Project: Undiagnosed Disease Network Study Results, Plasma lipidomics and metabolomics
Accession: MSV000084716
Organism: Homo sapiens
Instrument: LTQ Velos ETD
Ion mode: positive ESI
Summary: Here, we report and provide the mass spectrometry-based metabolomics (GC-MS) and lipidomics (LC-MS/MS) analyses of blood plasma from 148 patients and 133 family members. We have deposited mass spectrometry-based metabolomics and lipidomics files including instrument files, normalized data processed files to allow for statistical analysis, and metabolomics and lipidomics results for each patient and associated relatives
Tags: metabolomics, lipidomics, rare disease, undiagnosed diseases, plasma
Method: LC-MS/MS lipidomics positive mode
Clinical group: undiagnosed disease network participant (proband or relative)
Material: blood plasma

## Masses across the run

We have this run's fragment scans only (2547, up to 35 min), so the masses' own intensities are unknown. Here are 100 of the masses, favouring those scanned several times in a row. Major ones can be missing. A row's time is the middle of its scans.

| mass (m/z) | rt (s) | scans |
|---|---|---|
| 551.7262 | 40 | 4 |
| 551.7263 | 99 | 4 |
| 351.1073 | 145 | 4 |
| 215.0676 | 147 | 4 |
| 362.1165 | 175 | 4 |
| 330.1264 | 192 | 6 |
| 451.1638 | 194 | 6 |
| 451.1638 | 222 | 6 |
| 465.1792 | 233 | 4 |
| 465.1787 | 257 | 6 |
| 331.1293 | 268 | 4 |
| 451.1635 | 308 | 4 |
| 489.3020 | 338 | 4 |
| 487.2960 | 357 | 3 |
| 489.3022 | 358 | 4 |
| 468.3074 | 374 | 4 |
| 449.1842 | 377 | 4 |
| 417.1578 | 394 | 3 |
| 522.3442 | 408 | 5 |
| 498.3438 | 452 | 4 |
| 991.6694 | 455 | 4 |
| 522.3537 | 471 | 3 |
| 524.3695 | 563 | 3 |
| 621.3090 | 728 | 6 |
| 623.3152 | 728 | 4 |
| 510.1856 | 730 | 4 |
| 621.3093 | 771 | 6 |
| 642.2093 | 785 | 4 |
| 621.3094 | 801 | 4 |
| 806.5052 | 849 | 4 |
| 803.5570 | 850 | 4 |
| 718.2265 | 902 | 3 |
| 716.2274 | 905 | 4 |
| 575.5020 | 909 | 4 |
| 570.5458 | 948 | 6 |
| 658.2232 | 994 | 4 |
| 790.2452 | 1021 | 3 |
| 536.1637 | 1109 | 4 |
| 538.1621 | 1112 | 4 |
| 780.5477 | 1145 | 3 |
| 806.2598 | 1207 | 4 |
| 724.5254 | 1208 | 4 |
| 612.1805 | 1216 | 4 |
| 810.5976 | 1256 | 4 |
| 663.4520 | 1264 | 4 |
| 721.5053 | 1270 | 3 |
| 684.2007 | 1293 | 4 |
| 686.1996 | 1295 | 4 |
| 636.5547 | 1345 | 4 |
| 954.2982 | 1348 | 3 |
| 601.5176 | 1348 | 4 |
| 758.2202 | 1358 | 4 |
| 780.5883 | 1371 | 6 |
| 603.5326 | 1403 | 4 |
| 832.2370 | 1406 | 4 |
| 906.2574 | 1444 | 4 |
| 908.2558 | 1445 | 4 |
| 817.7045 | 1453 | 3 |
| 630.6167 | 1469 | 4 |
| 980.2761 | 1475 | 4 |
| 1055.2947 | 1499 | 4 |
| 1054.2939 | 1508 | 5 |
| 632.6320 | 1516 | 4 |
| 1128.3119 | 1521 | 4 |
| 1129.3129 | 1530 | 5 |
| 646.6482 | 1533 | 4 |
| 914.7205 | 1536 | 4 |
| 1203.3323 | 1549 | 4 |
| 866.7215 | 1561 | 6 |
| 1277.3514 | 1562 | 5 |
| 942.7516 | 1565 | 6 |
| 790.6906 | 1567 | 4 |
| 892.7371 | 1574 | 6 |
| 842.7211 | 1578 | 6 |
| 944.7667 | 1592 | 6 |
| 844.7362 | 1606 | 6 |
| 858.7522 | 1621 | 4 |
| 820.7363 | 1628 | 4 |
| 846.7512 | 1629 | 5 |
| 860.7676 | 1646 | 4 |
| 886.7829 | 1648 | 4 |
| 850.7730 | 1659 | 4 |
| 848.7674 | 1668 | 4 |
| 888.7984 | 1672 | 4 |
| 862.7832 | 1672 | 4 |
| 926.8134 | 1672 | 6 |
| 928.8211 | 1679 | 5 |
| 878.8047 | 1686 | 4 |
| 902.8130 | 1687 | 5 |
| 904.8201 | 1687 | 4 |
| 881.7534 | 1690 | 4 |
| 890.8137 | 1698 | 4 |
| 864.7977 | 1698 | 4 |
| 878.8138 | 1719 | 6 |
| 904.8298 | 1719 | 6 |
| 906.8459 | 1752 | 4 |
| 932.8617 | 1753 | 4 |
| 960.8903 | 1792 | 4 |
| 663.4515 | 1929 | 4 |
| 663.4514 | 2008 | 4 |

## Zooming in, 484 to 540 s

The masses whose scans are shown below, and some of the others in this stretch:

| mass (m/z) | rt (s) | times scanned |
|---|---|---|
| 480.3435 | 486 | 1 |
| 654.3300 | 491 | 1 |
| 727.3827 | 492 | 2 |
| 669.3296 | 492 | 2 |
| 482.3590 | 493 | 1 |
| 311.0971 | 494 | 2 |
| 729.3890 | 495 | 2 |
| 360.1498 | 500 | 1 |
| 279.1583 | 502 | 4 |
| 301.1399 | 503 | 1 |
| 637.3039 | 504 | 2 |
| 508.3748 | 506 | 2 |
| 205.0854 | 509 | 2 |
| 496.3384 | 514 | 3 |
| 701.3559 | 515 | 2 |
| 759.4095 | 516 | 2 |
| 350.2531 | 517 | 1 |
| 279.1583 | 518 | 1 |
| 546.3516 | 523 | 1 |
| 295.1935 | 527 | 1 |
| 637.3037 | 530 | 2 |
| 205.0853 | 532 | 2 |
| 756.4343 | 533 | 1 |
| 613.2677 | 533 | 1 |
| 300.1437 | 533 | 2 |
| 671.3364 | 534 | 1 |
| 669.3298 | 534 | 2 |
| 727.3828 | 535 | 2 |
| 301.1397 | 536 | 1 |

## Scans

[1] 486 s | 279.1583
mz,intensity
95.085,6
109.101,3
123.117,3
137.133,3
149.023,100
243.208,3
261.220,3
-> [M+H]+ of C16H22O4; a weak lead is Dibutyl phthalate, CCCCOC(=O)c1ccccc1C(=O)OCCCC or something close to it. (p = 0.51). Likely class: Benzene and substituted derivatives.
Peaks:
  m/z 95.085 C7H11+
  m/z 149.023 C8H5O3+

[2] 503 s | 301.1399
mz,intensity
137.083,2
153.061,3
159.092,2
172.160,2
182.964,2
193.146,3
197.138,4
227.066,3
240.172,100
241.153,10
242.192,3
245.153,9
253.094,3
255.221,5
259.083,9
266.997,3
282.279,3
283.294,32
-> Composition C16H22NaO4+; not identified further. Another ion of the same compound would help confirm this.

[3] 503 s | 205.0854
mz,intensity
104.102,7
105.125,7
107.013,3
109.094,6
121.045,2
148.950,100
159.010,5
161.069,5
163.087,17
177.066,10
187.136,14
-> Tentative composition C12H13O3+. This scan alone may not settle the call. Much of the strong signal is not assigned to this ion.

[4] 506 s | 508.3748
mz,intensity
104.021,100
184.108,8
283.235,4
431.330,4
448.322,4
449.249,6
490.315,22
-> Tentative composition C26H55NO6P+. Much of the strong signal is not assigned to this ion.

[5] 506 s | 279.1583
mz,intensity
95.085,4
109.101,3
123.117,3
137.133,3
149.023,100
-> [M+H]+ of C16H22O4; a weak lead is Dibutyl phthalate, CCCCOC(=O)c1ccccc1C(=O)OCCCC or something close to it. (p = 0.51). Likely class: Benzene and substituted derivatives.
Peaks:
  m/z 95.085 C7H11+
  m/z 149.023 C8H5O3+

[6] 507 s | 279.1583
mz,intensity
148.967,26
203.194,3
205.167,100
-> Composition C16H23O4+; not identified further. This scan alone may not settle the call. Much of the strong signal is not assigned to this ion.

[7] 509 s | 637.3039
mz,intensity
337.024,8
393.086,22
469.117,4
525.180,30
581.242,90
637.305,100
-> Neutral losses: C4H8 to 581.242. Candidate ion formulas, none certain: C29H49O15+, score 0.82. If right, neutral C29H48O15, [M+H]+. Under C29H49O15+: peaks explained: 581.242 C25H41O15+, 525.180 C21H33O15+, 393.086 C11H21O15+. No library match.

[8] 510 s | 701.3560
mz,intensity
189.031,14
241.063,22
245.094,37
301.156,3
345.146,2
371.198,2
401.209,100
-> Tentative composition C35H59O10P2+. (p = 0.75).
Peaks:
  m/z 189.031 C7H10O4P+
  m/z 241.063 C11H14O4P+
  m/z 245.094 C11H18O4P+
  m/z 401.209 C20H34O6P+

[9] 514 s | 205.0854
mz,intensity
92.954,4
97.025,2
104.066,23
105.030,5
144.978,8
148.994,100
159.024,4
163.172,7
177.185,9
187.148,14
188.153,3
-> Tentative composition C12H13O3+. This scan alone may not settle the call. Much of the strong signal is not assigned to this ion.

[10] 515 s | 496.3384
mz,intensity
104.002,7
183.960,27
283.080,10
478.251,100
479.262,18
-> Composition C24H51NO7P+; not identified further. This scan alone may not settle the call. Much of the strong signal is not assigned to this ion.

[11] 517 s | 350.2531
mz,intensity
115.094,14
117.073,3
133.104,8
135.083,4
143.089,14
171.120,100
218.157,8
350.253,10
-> Candidate ion formulas, none certain: C18H40NOS2+, score 0.18. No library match.

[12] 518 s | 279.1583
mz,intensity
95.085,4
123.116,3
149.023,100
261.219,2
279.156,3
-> [M+H]+ of C16H22O4; a weak lead is Dibutyl phthalate, CCCCOC(=O)c1ccccc1C(=O)OCCCC or something close to it. (p = 0.52). Likely class: Benzene and substituted derivatives.
Peaks:
  m/z 95.085 C7H11+
  m/z 149.023 C8H5O3+
  m/z 279.156 C16H23O4+ precursor

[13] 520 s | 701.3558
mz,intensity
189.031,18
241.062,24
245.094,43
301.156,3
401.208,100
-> Tentative composition C35H59O10P2+. (p = 0.75).
Peaks:
  m/z 189.031 C7H10O4P+
  m/z 241.062 C11H14O4P+
  m/z 245.094 C11H18O4P+
  m/z 401.208 C20H34O6P+

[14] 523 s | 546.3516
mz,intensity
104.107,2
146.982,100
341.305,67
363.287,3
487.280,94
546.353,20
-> Probably LPC 18:0, C26H54NO7P, as [M+Na]+. (p = 0.74).
Peaks:
  m/z 146.982 C2H5NaO4P+
  m/z 341.305 C21H41O3+
  m/z 487.280 C23H45NaO7P+ loss of C3H9N
  m/z 546.353 C26H54NNaO7P+ precursor

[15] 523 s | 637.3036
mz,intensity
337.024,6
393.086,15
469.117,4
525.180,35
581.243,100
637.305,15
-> Neutral losses: C4H8 to 581.243. Candidate ion formulas, none certain: C29H49O15+, score 0.74. If right, neutral C29H48O15, [M+H]+. Under C29H49O15+: fragments: 581.243 C25H41O15+, 525.180 C21H33O15+, 393.086 C11H21O15+. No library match.

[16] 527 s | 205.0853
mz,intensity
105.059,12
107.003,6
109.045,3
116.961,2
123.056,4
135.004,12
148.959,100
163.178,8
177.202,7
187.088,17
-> Tentative composition C12H13O3+. This scan alone may not settle the call. Much of the strong signal is not assigned to this ion.

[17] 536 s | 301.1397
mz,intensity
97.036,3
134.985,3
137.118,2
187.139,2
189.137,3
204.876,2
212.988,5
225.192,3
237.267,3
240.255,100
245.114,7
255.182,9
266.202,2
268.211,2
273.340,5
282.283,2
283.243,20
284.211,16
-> Tentative composition C16H22NaO4+. This scan alone may not settle the call.

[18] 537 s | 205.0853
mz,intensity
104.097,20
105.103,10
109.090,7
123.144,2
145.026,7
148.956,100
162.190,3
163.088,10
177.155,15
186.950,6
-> Tentative composition C12H13O3+. This scan alone may not settle the call. Much of the strong signal is not assigned to this ion.

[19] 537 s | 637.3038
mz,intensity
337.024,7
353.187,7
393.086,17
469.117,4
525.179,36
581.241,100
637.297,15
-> Neutral losses: C4H8 to 581.241. Candidate ion formulas, none certain: C33H51O8P2+, score 0.28. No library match.

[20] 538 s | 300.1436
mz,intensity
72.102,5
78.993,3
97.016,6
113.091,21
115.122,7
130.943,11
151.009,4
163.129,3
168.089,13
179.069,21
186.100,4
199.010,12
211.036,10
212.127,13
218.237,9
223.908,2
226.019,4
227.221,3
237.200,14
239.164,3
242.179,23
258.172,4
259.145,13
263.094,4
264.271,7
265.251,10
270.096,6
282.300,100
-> Tentative composition C15H18N5O2+. This scan alone may not settle the call.

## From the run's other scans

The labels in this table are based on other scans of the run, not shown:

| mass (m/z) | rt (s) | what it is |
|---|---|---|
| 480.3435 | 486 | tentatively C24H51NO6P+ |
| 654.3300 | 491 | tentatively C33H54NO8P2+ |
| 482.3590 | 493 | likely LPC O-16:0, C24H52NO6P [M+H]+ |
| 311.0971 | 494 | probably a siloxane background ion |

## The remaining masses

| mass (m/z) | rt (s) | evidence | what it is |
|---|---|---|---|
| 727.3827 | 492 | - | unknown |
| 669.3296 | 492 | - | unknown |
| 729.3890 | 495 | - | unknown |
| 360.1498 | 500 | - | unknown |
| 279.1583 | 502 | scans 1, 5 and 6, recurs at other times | tentatively Dibutyl phthalate or an isomer, C16H22O4 [M+H]+, usually a lab contaminant (perhaps background, or a peak's tail) |
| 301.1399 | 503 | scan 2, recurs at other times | probably C16H22NaO4+ (perhaps background, or a peak's tail) |
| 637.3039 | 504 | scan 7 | unknown |
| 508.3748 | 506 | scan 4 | tentatively C26H55NO6P+ (the spectrum may be mixed) |
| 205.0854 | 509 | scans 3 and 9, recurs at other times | tentatively C12H13O3+ (the spectrum may be mixed) (perhaps background, or a peak's tail) |
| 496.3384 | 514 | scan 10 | probably C24H51NO7P+ (the spectrum may be mixed) |
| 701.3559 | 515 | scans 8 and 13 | tentatively C35H59O10P2+ |
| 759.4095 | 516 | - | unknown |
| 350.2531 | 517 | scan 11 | unknown |
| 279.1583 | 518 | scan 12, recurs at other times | tentatively Dibutyl phthalate or an isomer, C16H22O4 [M+H]+, usually a lab contaminant (perhaps background, or a peak's tail) |
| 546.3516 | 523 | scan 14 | likely LPC 18:0, C26H54NO7P [M+Na]+ |
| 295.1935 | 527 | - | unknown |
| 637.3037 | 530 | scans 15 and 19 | unknown |
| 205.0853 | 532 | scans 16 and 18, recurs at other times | tentatively C12H13O3+ (the spectrum may be mixed) (perhaps background, or a peak's tail) |
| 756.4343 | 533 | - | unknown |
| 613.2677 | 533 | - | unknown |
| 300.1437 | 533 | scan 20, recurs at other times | tentatively C15H18N5O2+ (perhaps background, or a peak's tail) |
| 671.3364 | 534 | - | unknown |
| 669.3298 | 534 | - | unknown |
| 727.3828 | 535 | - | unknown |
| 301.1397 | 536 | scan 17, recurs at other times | tentatively C16H22NaO4+ (perhaps background, or a peak's tail) |